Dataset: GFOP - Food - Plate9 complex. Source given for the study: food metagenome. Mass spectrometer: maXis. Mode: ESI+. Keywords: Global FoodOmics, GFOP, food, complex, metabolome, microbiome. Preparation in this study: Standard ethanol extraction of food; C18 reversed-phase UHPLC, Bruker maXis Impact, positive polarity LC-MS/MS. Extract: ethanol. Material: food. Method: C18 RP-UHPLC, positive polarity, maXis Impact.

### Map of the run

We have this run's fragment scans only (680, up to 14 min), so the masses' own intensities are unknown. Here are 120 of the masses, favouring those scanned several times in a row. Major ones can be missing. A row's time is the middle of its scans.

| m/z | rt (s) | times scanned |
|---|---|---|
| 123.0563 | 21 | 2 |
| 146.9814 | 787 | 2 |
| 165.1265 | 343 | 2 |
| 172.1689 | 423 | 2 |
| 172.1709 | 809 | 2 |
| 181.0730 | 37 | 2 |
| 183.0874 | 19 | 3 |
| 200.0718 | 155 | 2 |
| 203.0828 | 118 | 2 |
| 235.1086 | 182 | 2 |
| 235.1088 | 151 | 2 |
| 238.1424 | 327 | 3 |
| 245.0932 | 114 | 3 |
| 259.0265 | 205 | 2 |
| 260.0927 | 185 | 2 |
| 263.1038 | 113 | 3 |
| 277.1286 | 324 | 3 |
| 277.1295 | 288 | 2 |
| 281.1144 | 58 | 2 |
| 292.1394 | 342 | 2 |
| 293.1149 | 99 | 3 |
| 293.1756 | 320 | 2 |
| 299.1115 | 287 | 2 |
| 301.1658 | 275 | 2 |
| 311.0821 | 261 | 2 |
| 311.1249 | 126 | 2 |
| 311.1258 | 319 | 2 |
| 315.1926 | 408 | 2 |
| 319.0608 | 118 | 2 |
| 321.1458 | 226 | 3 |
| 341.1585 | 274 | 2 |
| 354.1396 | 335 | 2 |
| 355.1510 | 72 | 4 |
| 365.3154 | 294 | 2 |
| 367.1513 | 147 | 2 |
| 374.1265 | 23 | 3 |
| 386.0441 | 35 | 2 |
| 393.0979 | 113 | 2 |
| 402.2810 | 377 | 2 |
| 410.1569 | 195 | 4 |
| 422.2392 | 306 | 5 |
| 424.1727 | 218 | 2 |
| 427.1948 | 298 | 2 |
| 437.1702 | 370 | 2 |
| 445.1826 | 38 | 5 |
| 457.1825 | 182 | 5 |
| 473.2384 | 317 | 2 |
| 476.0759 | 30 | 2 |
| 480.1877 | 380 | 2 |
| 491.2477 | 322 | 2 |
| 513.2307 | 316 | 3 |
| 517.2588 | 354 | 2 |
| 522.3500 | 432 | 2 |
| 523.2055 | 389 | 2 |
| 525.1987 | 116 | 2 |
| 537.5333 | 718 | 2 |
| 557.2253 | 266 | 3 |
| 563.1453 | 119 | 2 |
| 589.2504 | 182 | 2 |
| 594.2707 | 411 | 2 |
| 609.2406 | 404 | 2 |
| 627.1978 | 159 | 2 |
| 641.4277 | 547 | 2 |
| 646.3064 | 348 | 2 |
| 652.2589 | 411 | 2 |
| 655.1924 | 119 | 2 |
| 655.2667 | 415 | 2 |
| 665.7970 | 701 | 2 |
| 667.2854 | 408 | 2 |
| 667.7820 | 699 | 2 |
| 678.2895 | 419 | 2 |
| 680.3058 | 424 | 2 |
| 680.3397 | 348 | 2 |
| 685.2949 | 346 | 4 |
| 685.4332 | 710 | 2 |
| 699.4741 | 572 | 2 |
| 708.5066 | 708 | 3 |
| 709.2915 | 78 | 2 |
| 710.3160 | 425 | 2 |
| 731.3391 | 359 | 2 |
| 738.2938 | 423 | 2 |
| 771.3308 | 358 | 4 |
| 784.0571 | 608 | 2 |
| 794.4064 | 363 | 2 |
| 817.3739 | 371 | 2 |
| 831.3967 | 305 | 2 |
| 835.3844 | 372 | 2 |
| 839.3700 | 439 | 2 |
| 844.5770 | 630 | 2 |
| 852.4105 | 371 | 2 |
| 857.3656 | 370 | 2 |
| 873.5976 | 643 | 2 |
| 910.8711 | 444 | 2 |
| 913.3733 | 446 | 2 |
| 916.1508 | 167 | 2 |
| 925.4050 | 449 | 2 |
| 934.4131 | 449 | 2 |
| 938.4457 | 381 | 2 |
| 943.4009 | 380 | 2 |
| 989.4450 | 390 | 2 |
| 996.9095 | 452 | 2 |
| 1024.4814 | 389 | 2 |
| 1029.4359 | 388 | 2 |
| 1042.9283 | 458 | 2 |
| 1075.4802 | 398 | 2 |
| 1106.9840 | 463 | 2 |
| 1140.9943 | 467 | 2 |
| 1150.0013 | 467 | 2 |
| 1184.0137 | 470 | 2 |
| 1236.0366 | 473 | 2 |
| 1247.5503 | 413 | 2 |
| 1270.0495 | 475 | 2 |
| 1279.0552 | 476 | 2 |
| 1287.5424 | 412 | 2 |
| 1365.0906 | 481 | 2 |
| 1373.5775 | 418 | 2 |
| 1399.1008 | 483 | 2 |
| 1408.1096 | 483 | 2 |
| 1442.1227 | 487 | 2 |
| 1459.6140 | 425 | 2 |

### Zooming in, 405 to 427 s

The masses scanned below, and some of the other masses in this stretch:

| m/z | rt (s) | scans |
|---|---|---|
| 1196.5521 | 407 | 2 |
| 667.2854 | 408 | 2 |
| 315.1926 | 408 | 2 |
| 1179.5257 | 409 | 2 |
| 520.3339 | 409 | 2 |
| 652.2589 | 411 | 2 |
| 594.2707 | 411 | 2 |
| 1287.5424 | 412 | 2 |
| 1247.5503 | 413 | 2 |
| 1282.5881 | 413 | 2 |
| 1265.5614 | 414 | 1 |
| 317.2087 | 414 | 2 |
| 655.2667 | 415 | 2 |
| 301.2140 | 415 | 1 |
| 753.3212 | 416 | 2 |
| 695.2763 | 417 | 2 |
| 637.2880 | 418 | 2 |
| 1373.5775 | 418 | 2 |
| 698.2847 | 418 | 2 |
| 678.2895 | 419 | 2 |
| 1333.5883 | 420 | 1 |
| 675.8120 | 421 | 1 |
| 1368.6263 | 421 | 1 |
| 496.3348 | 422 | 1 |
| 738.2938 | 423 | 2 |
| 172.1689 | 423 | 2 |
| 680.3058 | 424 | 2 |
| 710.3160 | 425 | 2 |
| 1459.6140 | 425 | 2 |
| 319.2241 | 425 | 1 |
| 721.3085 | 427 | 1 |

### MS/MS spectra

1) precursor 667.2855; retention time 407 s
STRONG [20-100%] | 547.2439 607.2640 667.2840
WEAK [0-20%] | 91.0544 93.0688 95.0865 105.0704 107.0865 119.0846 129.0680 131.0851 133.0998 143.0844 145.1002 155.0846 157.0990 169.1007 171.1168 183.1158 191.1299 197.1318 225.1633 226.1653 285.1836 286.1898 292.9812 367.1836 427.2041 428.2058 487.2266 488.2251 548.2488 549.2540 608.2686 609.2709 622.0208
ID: Mass differences fit C2H4O2 to 607.2640, C6H12O6 to 487.2266. No formula scored well. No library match.

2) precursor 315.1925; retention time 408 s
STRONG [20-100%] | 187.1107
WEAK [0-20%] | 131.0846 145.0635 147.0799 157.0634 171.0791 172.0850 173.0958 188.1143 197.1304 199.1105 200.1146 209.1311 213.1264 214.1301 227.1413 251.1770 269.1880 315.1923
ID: Putatively 1,4a-dimethyl-9-oxo-7-propan-2-yl-3,4,10,10a-tetrahydro-2H-phenanthrene-1-carboxylic acid (C20H26O3, [M+H]+): CC(C)c1ccc2c(c1)C(=O)CC1C(C)(C(=O)O)CCCC21C Regioisomers cannot be ruled out by MS2. Class: Lipids and lipid-like molecules / Prenol lipids.
Assigned peaks: 213.1264 C15H17O+ | 199.1105 C14H15O+ | 187.1107 C13H15O+ | 173.0958 C12H13O+ | 147.0799 C10H11O+ | 131.0846 C10H11+

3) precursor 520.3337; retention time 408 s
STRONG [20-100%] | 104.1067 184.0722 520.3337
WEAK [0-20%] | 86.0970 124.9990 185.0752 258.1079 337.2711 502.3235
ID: Tentatively the lipid LPC 18:2 (C26H50NO7P, [M+H]+). (p = 0.67).
Assigned peaks: 184.0722 C5H15NO4P+ | 124.9990 C2H6O4P+ | 104.1067 C5H14NO+

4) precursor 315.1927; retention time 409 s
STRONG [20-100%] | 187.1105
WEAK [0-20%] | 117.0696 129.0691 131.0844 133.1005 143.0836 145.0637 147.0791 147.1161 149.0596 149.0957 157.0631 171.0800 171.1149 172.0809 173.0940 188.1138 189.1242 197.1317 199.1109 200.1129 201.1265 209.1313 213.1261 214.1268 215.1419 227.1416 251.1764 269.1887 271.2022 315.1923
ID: Level 2: 1,4a-dimethyl-9-oxo-7-propan-2-yl-3,4,10,10a-tetrahydro-2H-phenanthrene-1-carboxylic acid | C20H26O3 | [M+H]+ | CC(C)c1ccc2c(c1)C(=O)CC1C(C)(C(=O)O)CCCC21C Regioisomers cannot be ruled out by MS2. Class: Lipids and lipid-like molecules > Prenol lipids.
Assigned peaks: 269.1887 C19H25O+ | 227.1416 C16H19O+ | 213.1261 C15H17O+ | 209.1313 C16H17+ | 201.1265 C14H17O+ | 199.1109 C14H15O+ | 197.1317 C15H17+ | 187.1105 C13H15O+ | 171.0800 C12H11O+ | 149.0957 C10H13O+ | 147.1161 C11H15+ | 145.0637 C10H9O+ | 133.1005 C10H13+ | 131.0844 C10H11+ | 129.0691 C10H9+ | 117.0696 C9H9+

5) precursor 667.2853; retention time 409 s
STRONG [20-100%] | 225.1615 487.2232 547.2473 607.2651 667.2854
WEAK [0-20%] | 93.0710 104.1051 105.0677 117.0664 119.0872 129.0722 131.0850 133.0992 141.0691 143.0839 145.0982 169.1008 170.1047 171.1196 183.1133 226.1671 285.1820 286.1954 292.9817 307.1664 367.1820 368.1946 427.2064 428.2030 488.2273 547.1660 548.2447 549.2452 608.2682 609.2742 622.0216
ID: Mass differences fit C2H4O2 to 607.2651, C6H12O6 to 487.2232. No formula scored well. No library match.

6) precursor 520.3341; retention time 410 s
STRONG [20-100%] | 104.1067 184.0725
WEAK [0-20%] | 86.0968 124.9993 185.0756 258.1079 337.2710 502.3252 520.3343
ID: Tentatively the lipid LPC 18:2 (C26H50NO7P, [M+H]+). (p = 0.67).
Assigned peaks: 184.0725 C5H15NO4P+ | 124.9993 C2H6O4P+ | 104.1067 C5H14NO+ | 86.0968 C5H12N+

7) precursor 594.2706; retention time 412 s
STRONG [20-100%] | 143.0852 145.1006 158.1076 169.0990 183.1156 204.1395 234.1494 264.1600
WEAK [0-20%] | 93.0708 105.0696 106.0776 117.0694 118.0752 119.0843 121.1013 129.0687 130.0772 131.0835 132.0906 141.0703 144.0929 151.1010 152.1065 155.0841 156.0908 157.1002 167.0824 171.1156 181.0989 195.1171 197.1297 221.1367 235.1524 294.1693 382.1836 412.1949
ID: Fragments with one fitting formula: 93.0708 C7H9+. No formula scored well. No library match.

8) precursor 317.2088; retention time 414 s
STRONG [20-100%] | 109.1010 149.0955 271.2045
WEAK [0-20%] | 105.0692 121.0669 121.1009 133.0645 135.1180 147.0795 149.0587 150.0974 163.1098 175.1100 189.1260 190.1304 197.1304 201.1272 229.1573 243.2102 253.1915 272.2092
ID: C20H29O3+; most likely C20H28O3 as [M+H]+. No structure assigned. (p = 0.95). Likely class: Prenol lipids.
Assigned peaks: 271.2045 C19H27O+ | 201.1272 C14H17O+ | 149.0955 C10H13O+ | 149.0587 C9H9O2+ | 147.0795 C10H11O+ | 121.1009 C9H13+ | 109.1010 C8H13+
Structure candidates for C20H28O3 [M+H]+, most likely first: CC(C)C1C=CC2=C(CCC3C(C)(C(=O)O)CCCC23C)C1=O 0.44 | C=CC1(C)CC2CCC3C(C)(C(=O)O)CCCC3(C)C2=CC1=O 0.13 | CC(C)C1=CC2=CCC3C(C)(C(=O)O)CCCC3(C)C2CC1=O 0.11 | C=C1C(=O)C23CCC1CC2C1(C)CCCC(C)(C(=O)O)C1CC3 0.07 | CC1=CC23CCC4C(C)(C(=O)O)CCCC4(C)C2CC1C(=O)C3 0.04 | something else 0.21

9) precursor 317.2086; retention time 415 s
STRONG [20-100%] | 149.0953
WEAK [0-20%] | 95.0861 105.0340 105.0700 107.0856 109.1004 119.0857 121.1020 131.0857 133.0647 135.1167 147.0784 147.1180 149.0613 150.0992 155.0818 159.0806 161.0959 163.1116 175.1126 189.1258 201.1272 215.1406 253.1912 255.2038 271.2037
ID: C20H29O3+; most likely C20H28O3 as [M+H]+. No structure assigned. (p = 0.96). Likely class: Prenol lipids.
Assigned peaks: 201.1272 C14H17O+ | 163.1116 C11H15O+ | 149.0953 C10H13O+ | 149.0613 C9H9O2+ | 135.1167 C10H15+ | 121.1020 C9H13+ | 109.1004 C8H13+
Structure candidates for C20H28O3 [M+H]+, most likely first: CC(C)C1C=CC2=C(CCC3C(C)(C(=O)O)CCCC23C)C1=O 0.44 | C=CC1(C)CC2CCC3C(C)(C(=O)O)CCCC3(C)C2=CC1=O 0.13 | CC(C)C1=CC2=CCC3C(C)(C(=O)O)CCCC3(C)C2CC1=O 0.11 | C=C1C(=O)C23CCC1CC2C1(C)CCCC(C)(C(=O)O)C1CC3 0.07 | CC1=CC23CCC4C(C)(C(=O)O)CCCC4(C)C2CC1C(=O)C3 0.04 | something else 0.21

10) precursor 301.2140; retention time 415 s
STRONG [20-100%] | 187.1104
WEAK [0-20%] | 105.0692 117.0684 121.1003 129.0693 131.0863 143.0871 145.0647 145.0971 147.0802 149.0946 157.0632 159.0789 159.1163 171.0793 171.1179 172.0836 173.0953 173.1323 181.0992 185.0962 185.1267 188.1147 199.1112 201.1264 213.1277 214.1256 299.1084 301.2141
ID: C20H29O2+; most likely C20H28O2 as [M+H]+. No structure assigned.

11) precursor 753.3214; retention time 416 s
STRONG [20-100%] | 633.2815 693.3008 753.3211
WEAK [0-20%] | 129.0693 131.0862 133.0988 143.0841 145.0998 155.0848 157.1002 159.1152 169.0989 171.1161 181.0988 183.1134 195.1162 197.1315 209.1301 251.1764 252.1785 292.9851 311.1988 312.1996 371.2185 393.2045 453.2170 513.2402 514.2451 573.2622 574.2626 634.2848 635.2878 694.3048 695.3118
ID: Mass differences fit C2H4O2 to 693.3008, C6H12O6 to 573.2622. No formula scored well. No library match.

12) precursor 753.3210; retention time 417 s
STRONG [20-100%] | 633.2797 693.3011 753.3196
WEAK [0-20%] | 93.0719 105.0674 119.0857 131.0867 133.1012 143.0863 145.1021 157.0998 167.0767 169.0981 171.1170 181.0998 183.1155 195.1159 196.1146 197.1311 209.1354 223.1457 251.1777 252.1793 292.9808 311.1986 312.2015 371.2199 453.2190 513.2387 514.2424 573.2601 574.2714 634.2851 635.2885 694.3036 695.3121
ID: Mass differences fit C2H4O2 to 693.3011, C6H12O6 to 573.2601. Fragments with one fitting formula: 131.0867 C10H11+. No formula scored well. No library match.

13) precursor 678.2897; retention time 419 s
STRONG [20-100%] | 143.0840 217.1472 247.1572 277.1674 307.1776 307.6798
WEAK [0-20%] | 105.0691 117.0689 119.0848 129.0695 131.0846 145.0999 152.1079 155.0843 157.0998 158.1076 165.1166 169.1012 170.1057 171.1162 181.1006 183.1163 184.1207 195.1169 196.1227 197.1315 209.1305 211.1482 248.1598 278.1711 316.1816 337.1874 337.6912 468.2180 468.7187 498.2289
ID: Mass differences fit C6H12O6 to 498.2289. Formula candidates: C35H45NNaO11+ 0.09. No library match.

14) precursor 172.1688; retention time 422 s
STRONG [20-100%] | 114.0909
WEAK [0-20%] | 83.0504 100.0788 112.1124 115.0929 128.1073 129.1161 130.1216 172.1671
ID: C10H22NO+; most likely C10H21NO as [M+H]+. No structure assigned. (p = 0.98).
Assigned peaks: 130.1216 C7H16NO+ | 114.0909 C6H12NO+ | 112.1124 C7H14N+
Structure candidates for C10H21NO [M+H]+, most likely first: WS-23, CNC(=O)C(C)(C(C)C)C(C)C 0.26 | something else 0.74

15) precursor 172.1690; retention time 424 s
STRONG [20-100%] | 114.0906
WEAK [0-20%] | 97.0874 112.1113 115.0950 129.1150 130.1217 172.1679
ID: C10H22NO+; most likely C10H21NO as [M+H]+. No structure assigned. (p = 0.98).
Assigned peaks: 130.1217 C7H16NO+ | 114.0906 C6H12NO+ | 112.1113 C7H14N+
Structure candidates for C10H21NO [M+H]+, most likely first: WS-23, CNC(=O)C(C)(C(C)C)C(C)C 0.26 | something else 0.74

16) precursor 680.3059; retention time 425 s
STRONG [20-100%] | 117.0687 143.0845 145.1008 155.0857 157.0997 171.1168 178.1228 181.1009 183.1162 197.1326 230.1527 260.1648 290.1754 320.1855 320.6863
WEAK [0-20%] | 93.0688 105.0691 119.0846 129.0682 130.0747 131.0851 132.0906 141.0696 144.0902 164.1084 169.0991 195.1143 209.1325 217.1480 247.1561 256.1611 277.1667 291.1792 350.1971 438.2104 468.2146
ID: Formula candidates: C35H47NNaO11+ 0.09. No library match.

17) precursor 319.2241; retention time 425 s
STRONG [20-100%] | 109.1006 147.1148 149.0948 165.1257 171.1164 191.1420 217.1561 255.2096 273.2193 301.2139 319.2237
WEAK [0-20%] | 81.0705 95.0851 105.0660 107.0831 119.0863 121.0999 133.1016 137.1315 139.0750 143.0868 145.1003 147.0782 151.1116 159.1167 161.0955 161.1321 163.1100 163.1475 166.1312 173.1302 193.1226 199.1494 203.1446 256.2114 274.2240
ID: Mass differences fit H2O to 301.2139, CH2O2 to 273.2193, CH2O2 + H2O to 255.2096. Formula candidates: C15H31N2O5+ 0.67; C18H32NaO3+ 0.12. Under C15H31N2O5+: assigned ions: 301.2139 C15H29N2O4+, 273.2193 C14H29N2O3+, 255.2096 C14H27N2O2+, 217.1561 C10H21N2O3+, 203.1446 C14H19O+, 193.1226 C12H17O2+, 173.1302 C8H17N2O2+, 171.1164 C13H15+, 165.1257 C6H17N2O3+, 163.1475 C12H19+, 163.1100 C6H15N2O3+, 161.1321 C12H17+, 161.0955 C11H13O+, 159.1167 C12H15+, 151.1116 C10H15O+, 147.1148 C6H15N2O2+, 147.0782 C5H11N2O3+, 145.1003 C11H13+, 143.0868 C11H11+, 139.0750 C8H11O2+, 137.1315 C10H17+, 133.1016 C10H13+, 121.0999 C9H13+, 119.0863 C9H11+, 109.1006 C8H13+, 107.0831 C3H11N2O2+, 105.0660 C3H9N2O2+, 95.0851 C7H11+, 81.0705 C6H9+. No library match.

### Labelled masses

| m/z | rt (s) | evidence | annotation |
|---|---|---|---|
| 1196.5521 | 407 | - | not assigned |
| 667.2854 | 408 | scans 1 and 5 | not assigned |
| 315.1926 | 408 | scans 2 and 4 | putatively 1,4a-dimethyl-9-oxo-7-propan-2-yl-3,4,10,10a-tetrahydro-2H-phenanthrene-1-carboxylic acid, C20H26O3 [M+H]+ |
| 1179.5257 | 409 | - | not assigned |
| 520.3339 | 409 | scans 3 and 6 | tentatively LPC 18:2, C26H50NO7P [M+H]+ |
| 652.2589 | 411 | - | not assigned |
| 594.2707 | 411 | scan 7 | not assigned |
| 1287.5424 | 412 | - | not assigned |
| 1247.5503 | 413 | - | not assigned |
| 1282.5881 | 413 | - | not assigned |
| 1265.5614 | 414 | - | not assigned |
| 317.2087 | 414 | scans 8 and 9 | probably C20H28O3 [M+H]+ |
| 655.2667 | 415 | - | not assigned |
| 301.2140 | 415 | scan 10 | probably C20H28O2 [M+H]+ |
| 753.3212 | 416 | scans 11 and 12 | not assigned |
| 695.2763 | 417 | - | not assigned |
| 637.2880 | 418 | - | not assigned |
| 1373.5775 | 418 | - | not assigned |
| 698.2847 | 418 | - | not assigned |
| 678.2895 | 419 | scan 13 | not assigned |
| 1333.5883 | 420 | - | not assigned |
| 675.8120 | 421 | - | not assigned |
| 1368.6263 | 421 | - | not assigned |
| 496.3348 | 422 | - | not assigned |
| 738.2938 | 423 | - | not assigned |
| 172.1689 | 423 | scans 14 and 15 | probably C10H21NO [M+H]+ |
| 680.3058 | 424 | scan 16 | not assigned |
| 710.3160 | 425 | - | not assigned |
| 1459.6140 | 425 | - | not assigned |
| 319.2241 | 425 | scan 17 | not assigned |
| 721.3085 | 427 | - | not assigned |